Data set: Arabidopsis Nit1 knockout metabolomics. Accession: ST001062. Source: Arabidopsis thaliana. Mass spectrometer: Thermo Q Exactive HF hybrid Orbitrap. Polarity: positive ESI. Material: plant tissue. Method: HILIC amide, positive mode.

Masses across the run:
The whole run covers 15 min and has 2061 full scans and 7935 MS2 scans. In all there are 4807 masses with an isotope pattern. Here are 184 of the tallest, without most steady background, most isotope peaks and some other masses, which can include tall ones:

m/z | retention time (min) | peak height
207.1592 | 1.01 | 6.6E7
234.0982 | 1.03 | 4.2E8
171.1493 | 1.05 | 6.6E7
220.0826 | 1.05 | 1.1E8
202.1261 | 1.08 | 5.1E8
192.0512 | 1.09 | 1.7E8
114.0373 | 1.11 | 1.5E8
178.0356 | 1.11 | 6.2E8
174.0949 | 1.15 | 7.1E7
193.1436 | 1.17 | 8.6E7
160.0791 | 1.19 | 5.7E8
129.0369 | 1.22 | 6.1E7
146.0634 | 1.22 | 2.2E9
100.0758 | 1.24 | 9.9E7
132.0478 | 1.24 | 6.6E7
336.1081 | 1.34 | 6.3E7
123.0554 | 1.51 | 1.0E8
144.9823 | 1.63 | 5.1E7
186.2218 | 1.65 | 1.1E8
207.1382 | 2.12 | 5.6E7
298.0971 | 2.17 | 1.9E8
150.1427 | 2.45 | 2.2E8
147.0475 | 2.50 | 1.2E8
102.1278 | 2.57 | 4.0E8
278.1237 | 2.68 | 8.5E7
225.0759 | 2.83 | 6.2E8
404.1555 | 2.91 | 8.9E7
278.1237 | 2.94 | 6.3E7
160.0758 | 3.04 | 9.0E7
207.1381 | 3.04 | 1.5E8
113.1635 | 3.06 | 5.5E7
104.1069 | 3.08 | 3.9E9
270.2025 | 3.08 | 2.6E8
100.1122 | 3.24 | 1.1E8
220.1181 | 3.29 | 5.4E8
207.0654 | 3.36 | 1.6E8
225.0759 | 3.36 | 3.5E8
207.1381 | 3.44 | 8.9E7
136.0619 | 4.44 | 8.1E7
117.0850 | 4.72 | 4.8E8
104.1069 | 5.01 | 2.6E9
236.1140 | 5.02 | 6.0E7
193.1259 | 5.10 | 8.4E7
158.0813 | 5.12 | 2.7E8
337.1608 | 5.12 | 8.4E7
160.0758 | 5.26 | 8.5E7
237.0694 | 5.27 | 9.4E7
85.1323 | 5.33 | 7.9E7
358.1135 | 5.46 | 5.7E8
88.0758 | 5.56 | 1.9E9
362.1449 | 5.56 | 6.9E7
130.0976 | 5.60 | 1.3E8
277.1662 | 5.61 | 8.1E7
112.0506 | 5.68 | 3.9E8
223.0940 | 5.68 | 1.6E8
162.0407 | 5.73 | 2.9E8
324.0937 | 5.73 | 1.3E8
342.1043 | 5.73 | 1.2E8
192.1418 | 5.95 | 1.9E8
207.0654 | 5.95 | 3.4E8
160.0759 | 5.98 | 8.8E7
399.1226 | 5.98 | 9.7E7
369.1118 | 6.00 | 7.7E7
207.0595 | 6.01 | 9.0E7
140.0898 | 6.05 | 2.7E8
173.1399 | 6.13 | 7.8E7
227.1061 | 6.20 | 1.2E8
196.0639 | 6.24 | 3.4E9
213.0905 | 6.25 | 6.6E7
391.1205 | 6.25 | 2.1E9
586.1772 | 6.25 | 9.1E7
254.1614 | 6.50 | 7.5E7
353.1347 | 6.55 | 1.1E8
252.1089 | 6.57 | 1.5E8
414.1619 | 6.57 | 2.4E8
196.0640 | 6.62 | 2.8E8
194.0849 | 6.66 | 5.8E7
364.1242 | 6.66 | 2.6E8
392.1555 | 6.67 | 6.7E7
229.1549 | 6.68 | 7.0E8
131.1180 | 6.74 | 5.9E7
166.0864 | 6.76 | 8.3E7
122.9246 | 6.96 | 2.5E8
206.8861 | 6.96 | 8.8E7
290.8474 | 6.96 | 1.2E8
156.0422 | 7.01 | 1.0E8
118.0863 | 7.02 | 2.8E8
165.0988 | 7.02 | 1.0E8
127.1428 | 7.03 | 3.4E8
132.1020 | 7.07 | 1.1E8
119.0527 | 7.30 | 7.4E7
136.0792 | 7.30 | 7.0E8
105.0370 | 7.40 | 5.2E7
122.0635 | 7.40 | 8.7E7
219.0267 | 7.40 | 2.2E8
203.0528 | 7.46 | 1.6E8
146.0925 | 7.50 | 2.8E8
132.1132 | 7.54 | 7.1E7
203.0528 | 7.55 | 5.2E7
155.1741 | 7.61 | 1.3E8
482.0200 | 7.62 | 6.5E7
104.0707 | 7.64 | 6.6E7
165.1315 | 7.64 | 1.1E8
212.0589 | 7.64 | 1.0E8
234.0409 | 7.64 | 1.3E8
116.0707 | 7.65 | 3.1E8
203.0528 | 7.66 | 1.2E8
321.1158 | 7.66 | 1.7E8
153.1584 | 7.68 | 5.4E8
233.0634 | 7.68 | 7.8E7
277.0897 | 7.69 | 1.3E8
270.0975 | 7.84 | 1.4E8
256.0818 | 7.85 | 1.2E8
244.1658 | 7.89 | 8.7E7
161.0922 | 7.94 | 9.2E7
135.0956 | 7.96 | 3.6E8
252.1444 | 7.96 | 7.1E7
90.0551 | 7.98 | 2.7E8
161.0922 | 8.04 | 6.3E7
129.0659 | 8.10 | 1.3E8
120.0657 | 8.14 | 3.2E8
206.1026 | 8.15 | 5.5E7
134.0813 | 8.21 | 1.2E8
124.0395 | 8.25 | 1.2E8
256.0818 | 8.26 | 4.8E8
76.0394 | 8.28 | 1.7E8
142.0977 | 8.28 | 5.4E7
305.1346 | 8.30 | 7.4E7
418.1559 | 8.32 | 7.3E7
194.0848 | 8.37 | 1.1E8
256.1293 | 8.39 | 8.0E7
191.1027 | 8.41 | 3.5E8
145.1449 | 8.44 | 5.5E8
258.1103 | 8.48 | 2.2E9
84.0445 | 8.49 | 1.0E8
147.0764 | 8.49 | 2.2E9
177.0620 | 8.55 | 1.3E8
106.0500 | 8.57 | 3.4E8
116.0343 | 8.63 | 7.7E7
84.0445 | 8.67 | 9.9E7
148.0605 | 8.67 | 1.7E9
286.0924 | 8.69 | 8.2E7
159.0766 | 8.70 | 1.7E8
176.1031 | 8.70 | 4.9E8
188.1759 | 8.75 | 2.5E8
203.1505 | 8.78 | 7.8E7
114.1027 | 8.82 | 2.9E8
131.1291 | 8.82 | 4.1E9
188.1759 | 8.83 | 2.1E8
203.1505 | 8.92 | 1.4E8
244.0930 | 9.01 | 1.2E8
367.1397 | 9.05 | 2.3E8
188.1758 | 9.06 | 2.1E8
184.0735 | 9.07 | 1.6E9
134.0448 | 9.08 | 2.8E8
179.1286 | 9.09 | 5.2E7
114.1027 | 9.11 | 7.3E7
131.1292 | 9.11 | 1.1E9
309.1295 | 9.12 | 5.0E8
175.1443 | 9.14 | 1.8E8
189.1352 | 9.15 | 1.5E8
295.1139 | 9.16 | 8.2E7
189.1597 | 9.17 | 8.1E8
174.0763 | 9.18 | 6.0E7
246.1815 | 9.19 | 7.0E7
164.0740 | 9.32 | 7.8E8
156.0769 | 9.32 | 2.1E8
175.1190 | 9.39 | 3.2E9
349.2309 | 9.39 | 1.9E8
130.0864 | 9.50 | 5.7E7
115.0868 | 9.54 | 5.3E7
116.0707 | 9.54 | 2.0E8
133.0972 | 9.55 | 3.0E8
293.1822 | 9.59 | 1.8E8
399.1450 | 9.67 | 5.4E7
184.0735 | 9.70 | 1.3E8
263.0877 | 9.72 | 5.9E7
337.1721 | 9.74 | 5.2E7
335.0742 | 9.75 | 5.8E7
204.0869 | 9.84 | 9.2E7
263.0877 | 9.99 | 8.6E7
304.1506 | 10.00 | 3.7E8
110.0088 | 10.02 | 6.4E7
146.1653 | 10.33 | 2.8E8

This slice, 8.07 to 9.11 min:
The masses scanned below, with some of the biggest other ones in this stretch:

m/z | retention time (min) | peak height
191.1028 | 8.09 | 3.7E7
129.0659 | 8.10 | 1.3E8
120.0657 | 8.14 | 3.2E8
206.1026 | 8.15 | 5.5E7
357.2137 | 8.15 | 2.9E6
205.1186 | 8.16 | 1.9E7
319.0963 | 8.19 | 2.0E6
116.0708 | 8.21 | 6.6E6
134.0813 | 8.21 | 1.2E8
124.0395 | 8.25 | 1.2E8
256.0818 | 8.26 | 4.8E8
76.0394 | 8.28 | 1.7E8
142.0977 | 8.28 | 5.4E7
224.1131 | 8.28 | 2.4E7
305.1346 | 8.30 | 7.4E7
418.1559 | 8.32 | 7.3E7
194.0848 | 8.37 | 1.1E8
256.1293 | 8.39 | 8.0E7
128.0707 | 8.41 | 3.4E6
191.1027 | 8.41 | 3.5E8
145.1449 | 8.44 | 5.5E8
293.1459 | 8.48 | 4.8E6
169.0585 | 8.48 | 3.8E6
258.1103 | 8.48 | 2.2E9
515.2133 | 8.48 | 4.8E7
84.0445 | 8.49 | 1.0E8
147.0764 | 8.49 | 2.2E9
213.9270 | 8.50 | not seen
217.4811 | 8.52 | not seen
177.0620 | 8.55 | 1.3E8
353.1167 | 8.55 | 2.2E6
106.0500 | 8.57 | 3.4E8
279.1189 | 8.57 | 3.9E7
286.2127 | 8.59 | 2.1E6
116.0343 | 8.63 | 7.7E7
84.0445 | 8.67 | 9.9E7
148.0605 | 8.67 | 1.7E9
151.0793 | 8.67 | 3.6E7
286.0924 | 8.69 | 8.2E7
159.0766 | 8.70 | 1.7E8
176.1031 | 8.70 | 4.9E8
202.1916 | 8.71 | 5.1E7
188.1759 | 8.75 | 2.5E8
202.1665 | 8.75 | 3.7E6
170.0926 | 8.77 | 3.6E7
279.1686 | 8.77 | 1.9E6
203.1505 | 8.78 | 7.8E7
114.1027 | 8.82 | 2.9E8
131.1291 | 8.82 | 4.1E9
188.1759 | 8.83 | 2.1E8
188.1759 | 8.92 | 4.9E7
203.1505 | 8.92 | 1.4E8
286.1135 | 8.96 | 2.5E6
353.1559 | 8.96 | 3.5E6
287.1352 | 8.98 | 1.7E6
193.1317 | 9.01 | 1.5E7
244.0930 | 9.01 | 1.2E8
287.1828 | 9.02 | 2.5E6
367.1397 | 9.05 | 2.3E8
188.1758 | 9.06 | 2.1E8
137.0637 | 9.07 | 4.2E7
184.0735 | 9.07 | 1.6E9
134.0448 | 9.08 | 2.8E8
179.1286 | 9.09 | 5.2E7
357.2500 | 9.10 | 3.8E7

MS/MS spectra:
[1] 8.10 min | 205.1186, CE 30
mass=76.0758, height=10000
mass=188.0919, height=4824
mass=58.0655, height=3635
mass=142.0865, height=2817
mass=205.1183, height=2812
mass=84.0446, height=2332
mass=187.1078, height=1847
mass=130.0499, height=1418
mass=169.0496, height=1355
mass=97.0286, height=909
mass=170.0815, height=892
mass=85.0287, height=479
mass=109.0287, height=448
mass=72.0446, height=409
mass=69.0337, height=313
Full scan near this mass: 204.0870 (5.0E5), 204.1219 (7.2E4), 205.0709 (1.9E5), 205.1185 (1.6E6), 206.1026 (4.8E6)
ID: C8H17N2O4+; most likely C8H16N2O4 as [M+H]+. No structure assigned. Estimated probability 0.99. Class: Carboxylic acids and derivatives.
Peak formulas, by exact mass: 58.0655 C3H8N+; 72.0446 C3H6NO+; 76.0758 C3H10NO+; 84.0446 C4H6NO+; 85.0287 C4H5O2+; 97.0286 C5H5O2+; 109.0287 C6H5O2+; 130.0499 C5H8NO3+; 142.0865 C7H12NO2+; 170.0815 C8H12NO3+; 187.1078 C8H15N2O3+; 188.0919 C8H14NO4+; 205.1183 precursor

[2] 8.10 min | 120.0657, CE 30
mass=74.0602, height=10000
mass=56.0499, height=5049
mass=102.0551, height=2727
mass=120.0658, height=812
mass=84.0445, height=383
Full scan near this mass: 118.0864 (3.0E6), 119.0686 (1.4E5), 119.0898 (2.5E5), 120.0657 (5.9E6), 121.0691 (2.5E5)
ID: The ion is C4H10NO3+. Estimated probability 1.00. Class: Carboxylic acids and derivatives.
Peak formulas, by exact mass: 56.0499 C3H6N+; 74.0602 C3H8NO+; 102.0551 C4H8NO2+; 120.0658 precursor

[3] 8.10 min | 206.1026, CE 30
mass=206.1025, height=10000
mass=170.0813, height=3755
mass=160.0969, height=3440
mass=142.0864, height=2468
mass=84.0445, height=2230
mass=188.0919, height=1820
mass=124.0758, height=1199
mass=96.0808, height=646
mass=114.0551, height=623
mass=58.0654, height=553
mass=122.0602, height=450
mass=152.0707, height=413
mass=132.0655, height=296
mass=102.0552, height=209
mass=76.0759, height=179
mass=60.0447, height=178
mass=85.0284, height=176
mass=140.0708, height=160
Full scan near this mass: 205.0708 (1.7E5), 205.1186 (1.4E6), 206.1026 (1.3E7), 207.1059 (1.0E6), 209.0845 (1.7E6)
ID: C8H16NO5+; most likely C8H15NO5 as [M+H]+. No structure assigned. Estimated probability 1.00. Class: Carboxylic acids and derivatives.
Peak formulas, by exact mass: 58.0654 C3H8N+; 60.0447 C2H6NO+; 76.0759 C3H10NO+; 84.0445 C4H6NO+; 85.0284 C4H5O2+; 96.0808 C6H10N+; 102.0552 C4H8NO2+; 114.0551 C5H8NO2+; 122.0602 C7H8NO+; 124.0758 C7H10NO+; 132.0655 C5H10NO3+; 140.0708 C7H10NO2+; 142.0864 C7H12NO2+; 152.0707 C8H10NO2+; 160.0969 C7H14NO3+; 170.0813 C8H12NO3+; 188.0919 C8H14NO4+; 206.1025 precursor

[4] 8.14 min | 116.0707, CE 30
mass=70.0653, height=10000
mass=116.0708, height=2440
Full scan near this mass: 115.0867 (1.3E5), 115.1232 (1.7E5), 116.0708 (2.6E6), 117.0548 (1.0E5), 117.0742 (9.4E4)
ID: Likely Proline, O=C(O)C1CCCN1 (C5H9NO2, [M+H]+). Estimated probability 0.84. Class: Carboxylic acids and derivatives. This scan alone may not settle the call.
Peak formulas, by exact mass: 70.0653 C4H8N+ pyrrolinium (proline/pyrrolidine immonium); 116.0708 precursor
Chance of each structure for C5H9NO2 [M+H]+: Proline, O=C(O)C1CCCN1 (0.84); other (0.16)

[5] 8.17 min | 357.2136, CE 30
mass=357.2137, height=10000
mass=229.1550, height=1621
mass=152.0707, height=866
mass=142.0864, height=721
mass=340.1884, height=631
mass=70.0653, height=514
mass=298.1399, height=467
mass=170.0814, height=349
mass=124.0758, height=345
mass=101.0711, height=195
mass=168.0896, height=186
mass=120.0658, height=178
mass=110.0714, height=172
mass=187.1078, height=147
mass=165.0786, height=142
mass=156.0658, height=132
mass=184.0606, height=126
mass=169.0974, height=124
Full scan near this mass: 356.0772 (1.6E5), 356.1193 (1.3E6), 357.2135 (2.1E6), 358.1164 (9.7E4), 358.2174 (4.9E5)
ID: Best ion formula, uncertain: C16H29N4O5+. Estimated probability 0.87. Class: Carboxylic acids and derivatives.
Peak formulas, by exact mass: 70.0653 C4H8N+; 101.0711 C4H9N2O+; 110.0714 C5H8N3+; 120.0658 C4H10NO3+; 124.0758 C7H10NO+; 142.0864 C7H12NO2+; 152.0707 C8H10NO2+; 156.0658 C7H10NO3+; 168.0896 C8H12N2O2+•; 169.0974 C8H13N2O2+; 170.0814 C8H12NO3+; 184.0606 C8H10NO4+; 187.1078 C8H15N2O3+; 229.1550 C11H21N2O3+; 298.1399 C13H20N3O5+; 357.2137 precursor

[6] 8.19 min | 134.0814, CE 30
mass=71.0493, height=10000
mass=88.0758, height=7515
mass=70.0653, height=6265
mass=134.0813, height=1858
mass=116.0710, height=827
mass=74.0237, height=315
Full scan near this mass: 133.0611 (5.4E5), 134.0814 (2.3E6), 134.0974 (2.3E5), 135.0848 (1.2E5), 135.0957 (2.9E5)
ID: Likely NC(CCCO)C(=O)O (C5H11NO3, [M+H]+). Estimated probability 0.74. Class: Carboxylic acids and derivatives.
Peak formulas, by exact mass: 70.0653 C4H8N+; 71.0493 C4H7O+; 88.0758 C4H10NO+; 116.0710 C5H10NO2+; 134.0813 precursor
Chance of each structure for C5H11NO3 [M+H]+: NC(CCCO)C(=O)O (0.74); other (0.26)

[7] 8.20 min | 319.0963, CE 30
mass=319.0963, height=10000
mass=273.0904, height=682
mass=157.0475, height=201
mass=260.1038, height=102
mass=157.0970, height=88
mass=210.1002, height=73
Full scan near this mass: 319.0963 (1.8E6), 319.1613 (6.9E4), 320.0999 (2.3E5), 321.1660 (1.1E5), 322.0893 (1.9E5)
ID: Precursor loses CH2O2 to 273.0904. Ranked ion formulas (unconfirmed): C12H19N2O6S+ 0.54. Top candidate: [M+H]+ of C12H18N2O6S. If C12H19N2O6S+: peaks explained: 273.0904 C11H17N2O4S+, 157.0970 C7H13N2O2+. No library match.

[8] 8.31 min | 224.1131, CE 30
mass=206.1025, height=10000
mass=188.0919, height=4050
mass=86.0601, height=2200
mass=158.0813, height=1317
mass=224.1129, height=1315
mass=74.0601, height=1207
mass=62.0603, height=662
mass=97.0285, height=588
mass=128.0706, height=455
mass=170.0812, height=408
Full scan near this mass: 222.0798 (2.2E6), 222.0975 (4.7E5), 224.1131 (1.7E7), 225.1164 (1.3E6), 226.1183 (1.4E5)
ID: C8H18NO6+; most likely C8H17NO6 as [M+H]+. No structure assigned. Estimated probability 1.00. Class: Organooxygen compounds.
Peak formulas, by exact mass: 62.0603 C2H8NO+; 74.0601 C3H8NO+; 86.0601 C4H8NO+; 97.0285 C5H5O2+; 128.0706 C6H10NO2+; 158.0813 C7H12NO3+; 170.0812 C8H12NO3+; 188.0919 C8H14NO4+; 206.1025 C8H16NO5+; 224.1129 precursor
Chance of each structure for C8H17NO6 [M+H]+: O=CC(NCCO)C(O)C(O)C(O)CO (in silico) (0.12); 3-(2-hydroxyethylamino)-6-(hydroxymethyl)oxane-2,4,5-triol, OCCNC1C(O)OC(CO)C(O)C1O (0.07); OCCNCC1OC(O)(CO)C(O)C1O (0.04); other (0.77)

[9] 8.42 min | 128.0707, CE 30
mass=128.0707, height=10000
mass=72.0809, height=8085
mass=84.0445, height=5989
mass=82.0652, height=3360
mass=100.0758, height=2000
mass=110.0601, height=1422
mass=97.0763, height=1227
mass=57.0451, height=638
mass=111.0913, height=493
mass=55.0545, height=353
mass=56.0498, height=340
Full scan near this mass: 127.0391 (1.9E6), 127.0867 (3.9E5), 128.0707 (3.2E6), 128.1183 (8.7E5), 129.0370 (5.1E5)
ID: Level 3: related to the [M+H-H2O]+ ion of 5-aminopentanoate, NCCCCC(=O)O, with +CO (+27.9949 Da). (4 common, 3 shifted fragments) Ion formula C6H10NO2+. The formula is firmer than the structure.
Peak formulas, by exact mass: 55.0545 C4H7+; 56.0498 C3H6N+; 72.0809 C4H10N+; 82.0652 C5H8N+; 84.0445 C4H6NO+; 100.0758 C5H10NO+; 110.0601 C6H8NO+; 128.0707 precursor

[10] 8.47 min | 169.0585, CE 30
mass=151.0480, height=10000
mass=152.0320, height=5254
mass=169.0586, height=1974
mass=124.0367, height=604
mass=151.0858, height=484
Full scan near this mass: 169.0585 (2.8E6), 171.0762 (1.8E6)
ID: C5H10N2O3, seen as [M+Na]+; assigned to Glutamine, NC(=O)CCC(N)C(=O)O. Estimated probability 0.94. Class: Carboxylic acids and derivatives.
Peak formulas, by exact mass: 124.0367 C4H7NNaO2+; 151.0480 C5H8N2NaO2+; 152.0320 C5H7NNaO3+; 169.0586 precursor
Chance of each structure for C5H10N2O3 [M+Na]+: Glutamine, NC(=O)CCC(N)C(=O)O (0.94); other (0.06)

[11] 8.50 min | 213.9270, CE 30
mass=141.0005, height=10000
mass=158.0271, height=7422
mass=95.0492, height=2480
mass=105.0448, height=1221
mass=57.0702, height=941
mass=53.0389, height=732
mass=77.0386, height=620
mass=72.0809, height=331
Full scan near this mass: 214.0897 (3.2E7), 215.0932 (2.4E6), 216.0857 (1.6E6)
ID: No confident formula. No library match.

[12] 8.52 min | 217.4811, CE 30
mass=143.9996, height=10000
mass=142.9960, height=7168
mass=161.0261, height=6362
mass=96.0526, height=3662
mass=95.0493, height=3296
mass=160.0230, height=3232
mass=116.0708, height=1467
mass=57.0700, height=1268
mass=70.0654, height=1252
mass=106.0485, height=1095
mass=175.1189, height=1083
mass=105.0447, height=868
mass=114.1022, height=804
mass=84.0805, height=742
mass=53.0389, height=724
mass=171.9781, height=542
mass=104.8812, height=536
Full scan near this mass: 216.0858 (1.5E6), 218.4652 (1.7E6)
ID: No confident formula. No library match.

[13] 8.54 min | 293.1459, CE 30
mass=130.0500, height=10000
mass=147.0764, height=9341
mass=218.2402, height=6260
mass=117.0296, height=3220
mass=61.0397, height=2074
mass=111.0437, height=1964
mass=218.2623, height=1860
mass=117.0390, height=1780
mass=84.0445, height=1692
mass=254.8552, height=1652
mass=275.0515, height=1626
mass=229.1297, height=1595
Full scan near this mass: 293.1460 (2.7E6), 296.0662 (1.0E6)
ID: Appears at about the same time as scan 10, and the two masses fit one molecule, C5H10N2O3, as [M+Na]+ there and [2M+H]+ here. That would make the ion C10H21N4O6+.
Peak formulas, by exact mass: 84.0445 C4H6NO+; 111.0437 C6H7O2+; 117.0296 C3H5N2O3+; 130.0500 C5H8NO3+; 147.0764 C5H11N2O3+; 229.1297 C9H17N4O3+

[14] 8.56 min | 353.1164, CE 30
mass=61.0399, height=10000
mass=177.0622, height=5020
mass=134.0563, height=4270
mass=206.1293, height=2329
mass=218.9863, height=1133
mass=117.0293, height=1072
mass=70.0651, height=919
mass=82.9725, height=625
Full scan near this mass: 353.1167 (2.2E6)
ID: The ion is C8H17N8O8+. Estimated probability 0.98. Class: Carboxylic acids and derivatives.
Peak formulas, by exact mass: 117.0293 C3H5N2O3+; 134.0563 C3H8N3O3+; 177.0622 C4H9N4O4+

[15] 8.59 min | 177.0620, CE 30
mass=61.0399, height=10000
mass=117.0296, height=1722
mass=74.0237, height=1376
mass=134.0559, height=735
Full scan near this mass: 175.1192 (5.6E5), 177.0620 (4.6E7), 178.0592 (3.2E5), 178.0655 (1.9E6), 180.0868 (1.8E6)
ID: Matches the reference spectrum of Allantoic acid. Formula C4H8N4O4, ion [M+H]+, structure NC(=O)NC(NC(N)=O)C(=O)O. No standard was run, so an isomer is possible. (Organic acids and derivatives / Carboxylic acids and derivatives).
Peak formulas, by exact mass: 74.0237 C2H4NO2+; 117.0296 C3H5N2O3+; 134.0559 C3H8N3O3+

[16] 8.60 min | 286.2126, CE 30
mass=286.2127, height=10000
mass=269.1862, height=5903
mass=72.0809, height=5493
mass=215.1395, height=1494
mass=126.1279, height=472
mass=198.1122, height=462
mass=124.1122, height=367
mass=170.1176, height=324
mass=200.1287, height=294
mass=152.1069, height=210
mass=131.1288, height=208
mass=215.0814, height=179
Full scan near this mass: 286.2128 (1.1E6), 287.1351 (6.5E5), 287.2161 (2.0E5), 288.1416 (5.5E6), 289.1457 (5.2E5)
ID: C14H28N3O3+; most likely C14H27N3O3 as [M+H]+. No structure assigned. Estimated probability 0.84.
Peak formulas, by exact mass: 72.0809 C4H10N+; 124.1122 C8H14N+; 126.1279 C8H16N+; 170.1176 C9H16NO2+; 198.1122 C10H16NO3+; 200.1287 C10H18NO3+; 215.1395 C10H19N2O3+; 269.1862 C14H25N2O3+; 286.2127 precursor

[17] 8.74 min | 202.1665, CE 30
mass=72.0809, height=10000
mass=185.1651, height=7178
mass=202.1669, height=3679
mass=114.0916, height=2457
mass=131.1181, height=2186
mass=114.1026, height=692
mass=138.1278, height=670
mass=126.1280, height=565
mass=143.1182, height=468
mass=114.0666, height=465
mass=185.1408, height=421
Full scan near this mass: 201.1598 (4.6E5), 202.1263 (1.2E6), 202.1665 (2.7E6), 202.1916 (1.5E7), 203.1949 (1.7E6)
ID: C8H20N5O+; most likely C8H19N5O as [M+H]+. No structure assigned. Estimated probability 0.94. Class: Carboxylic acids and derivatives.
Peak formulas, by exact mass: 72.0809 C4H10N+; 114.0666 C4H8N3O+; 114.0916 C6H12NO+; 114.1026 C5H12N3+; 131.1181 C6H15N2O+; 143.1182 C7H15N2O+; 185.1408 C8H17N4O+; 202.1669 precursor
Chance of each structure for C8H19N5O [M+H]+: N=C(N)NCCCCNC(=O)CCN (in silico) (0.10); N=C(N)NCCC(=O)NCCCCN (in silico) (0.06); other (0.84)

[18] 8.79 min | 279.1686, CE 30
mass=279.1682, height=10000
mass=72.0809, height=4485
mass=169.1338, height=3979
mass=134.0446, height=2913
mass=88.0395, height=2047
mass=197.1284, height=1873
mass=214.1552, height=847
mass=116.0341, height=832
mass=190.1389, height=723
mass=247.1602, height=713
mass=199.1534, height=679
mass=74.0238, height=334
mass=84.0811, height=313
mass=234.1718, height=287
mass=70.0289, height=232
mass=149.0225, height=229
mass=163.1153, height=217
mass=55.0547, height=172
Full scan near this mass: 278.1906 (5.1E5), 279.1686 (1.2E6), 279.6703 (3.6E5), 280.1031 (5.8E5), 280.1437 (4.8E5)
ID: Low-mass fragments fit 169.1338 C9H17N2O+, 116.0341 C4H6NO3+, 88.0395 C3H6NO2+, 84.0811 C5H10N+, 74.0238 C2H4NO2+, 72.0809 C4H10N+, 70.0289 C3H4NO+. No confident formula. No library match.

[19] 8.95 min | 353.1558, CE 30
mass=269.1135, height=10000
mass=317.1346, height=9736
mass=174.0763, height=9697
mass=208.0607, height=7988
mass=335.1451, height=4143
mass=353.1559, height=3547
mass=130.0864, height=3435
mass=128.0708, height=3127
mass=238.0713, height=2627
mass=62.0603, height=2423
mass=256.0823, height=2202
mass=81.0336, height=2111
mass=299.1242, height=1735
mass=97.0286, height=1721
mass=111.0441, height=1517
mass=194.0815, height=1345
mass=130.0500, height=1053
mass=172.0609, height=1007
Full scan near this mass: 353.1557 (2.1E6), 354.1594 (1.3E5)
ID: C13H25N2O9+; most likely C13H24N2O9 as [M+H]+. No structure assigned. Estimated probability 0.99. Class: Carboxylic acids and derivatives.
Peak formulas, by exact mass: 62.0603 C2H8NO+; 81.0336 C5H5O+; 97.0286 C5H5O2+; 111.0441 C6H7O2+; 128.0708 C6H10NO2+; 130.0500 C5H8NO3+; 130.0864 C6H12NO2+; 172.0609 C7H10NO4+; 174.0763 C7H12NO4+; 194.0815 C10H12NO3+; 208.0607 C10H10NO4+; 238.0713 C11H12NO5+; 256.0823 C11H14NO6+; 269.1135 C12H17N2O5+; 299.1242 C13H19N2O6+; 317.1346 C13H21N2O7+; 335.1451 C13H23N2O8+; 353.1559 precursor

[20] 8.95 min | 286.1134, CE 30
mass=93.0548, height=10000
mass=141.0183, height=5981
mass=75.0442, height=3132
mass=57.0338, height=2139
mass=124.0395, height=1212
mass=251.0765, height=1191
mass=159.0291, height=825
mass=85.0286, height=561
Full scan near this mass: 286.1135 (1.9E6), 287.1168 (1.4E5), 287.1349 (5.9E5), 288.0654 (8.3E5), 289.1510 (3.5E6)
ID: C9H20NO9+; most likely C9H16O9 as [M+NH4]+. No structure assigned. Estimated probability 0.99.
Peak formulas, by exact mass: 57.0338 C3H5O+; 75.0442 C3H7O2+; 85.0286 C4H5O2+; 93.0548 C3H9O3+; 141.0183 C6H5O4+; 159.0291 C6H7O5+; 251.0765 C9H15O8+

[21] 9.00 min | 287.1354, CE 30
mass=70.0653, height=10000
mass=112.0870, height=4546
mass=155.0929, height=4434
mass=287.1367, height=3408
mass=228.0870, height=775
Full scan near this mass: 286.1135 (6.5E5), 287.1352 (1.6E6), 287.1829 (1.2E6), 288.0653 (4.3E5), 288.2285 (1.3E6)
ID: The ion is C11H19N4O5+. Estimated probability 0.98. Class: Carboxylic acids and derivatives.
Peak formulas, by exact mass: 70.0653 C4H8N+; 112.0870 C5H10N3+; 155.0929 C6H11N4O+; 228.0870 C10H14NO5+; 287.1367 precursor

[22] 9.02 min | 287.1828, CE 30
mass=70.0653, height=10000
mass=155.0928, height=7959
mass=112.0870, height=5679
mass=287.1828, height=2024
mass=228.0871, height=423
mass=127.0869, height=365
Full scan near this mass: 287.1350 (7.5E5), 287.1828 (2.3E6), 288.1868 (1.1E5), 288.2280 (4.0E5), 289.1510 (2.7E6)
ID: Best formula C11H22N6O3 as [M+H]+; not identified further.
Peak formulas, by exact mass: 70.0653 C4H8N+; 112.0870 C5H10N3+; 155.0928 C6H11N4O+; 287.1828 precursor

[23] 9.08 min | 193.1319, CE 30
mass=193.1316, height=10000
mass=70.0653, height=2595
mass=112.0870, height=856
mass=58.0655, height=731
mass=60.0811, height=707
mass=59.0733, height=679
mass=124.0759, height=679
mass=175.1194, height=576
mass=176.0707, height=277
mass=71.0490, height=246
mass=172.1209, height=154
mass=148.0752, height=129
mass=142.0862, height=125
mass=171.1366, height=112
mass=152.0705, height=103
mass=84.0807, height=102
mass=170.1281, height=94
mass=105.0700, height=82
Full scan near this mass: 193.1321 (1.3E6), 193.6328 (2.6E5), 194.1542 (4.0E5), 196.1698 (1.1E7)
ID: Likely multiply charged ion. Another ion of the same compound would help confirm this. Estimated probability 0.90.

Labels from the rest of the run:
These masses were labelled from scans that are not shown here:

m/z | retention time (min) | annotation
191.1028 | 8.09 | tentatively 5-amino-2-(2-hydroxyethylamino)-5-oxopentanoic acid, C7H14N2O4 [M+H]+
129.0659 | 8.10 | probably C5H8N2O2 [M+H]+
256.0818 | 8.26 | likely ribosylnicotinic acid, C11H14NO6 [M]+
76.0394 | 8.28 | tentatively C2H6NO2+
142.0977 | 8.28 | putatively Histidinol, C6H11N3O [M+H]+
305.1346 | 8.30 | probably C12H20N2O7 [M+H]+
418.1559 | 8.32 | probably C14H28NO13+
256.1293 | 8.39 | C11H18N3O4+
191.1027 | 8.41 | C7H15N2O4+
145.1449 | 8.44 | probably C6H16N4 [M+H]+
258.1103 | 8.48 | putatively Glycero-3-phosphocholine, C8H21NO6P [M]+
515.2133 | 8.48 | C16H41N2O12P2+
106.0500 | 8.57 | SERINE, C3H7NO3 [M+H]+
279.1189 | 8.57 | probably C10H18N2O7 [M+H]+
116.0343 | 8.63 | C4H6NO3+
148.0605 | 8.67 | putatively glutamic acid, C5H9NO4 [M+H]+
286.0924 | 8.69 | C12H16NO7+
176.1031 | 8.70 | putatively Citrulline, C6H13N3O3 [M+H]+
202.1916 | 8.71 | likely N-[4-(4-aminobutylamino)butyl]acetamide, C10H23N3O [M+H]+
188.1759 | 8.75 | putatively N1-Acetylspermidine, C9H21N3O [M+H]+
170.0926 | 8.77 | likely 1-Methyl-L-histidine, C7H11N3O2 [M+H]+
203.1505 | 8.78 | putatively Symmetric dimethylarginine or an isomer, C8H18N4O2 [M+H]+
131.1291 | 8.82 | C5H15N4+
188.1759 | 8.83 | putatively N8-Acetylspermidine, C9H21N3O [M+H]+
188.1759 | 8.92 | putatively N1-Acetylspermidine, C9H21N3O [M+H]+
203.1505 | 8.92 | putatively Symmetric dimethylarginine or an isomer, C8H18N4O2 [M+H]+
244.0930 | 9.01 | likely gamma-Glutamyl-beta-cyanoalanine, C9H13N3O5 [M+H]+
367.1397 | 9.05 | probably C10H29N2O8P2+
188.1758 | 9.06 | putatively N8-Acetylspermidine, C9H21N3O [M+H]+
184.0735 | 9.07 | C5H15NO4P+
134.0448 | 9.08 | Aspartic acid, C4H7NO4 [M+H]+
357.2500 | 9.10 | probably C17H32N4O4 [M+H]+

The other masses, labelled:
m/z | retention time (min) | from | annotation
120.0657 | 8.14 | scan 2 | C4H10NO3+
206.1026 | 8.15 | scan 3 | probably C8H15NO5 [M+H]+
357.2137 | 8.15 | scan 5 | tentatively C16H29N4O5+
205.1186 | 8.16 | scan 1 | probably C8H16N2O4 [M+H]+
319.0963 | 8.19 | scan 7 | not assigned
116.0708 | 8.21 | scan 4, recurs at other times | likely Proline, C5H9NO2 [M+H]+ (perhaps background, or a peak's tail)
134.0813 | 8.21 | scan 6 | likely NC(CCCO)C(=O)O, C5H11NO3 [M+H]+
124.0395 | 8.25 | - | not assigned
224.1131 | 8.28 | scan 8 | probably C8H17NO6 [M+H]+
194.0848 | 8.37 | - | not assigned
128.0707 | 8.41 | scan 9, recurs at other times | C6H10NO2+ (perhaps background, or a peak's tail)
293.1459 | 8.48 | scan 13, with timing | probably [2M+H]+ of the molecule that gives 169.0585 (Glutamine)
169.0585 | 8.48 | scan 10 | Glutamine, C5H10N2O3 [M+Na]+
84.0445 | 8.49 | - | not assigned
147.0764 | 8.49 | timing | probably [M+H]+ of the molecule that gives 169.0585 (Glutamine)
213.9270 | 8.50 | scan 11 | not assigned
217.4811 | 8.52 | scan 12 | not assigned
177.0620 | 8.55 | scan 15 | putatively Allantoic acid, C4H8N4O4 [M+H]+
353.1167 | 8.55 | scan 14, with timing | probably [2M+H]+ of the molecule that gives 177.0620 (putatively Allantoic acid)
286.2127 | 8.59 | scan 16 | probably C14H27N3O3 [M+H]+
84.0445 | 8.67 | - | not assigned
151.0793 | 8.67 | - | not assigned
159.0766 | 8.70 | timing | probably [M+H-NH3]+ of the molecule that gives 176.1031 (putatively Citrulline)
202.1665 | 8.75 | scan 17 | probably C8H19N5O [M+H]+
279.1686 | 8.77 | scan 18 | not assigned
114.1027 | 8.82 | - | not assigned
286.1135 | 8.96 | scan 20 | probably C9H16O9 [M+NH4]+
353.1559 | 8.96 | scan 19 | probably C13H24N2O9 [M+H]+
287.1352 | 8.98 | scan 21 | C11H19N4O5+
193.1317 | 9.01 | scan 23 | probably a multiply charged ion
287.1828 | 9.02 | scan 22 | probably C11H22N6O3 [M+H]+
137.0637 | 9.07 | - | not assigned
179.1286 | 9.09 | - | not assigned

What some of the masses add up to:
- At 8.48 min, 3 masses probably come from one molecule, Glutamine (C5H10N2O3): 169.0585 [M+Na]+, 147.0764 [M+H]+ and 293.1459 [2M+H]+.
- At 8.55 min, 2 masses probably come from one molecule, putatively Allantoic acid (C4H8N4O4): 177.0620 [M+H]+ and 353.1167 [2M+H]+.
- At 8.70 min, 2 masses probably come from one molecule, putatively Citrulline (C6H13N3O3): 176.1031 [M+H]+ and 159.0766 [M+H-NH3]+.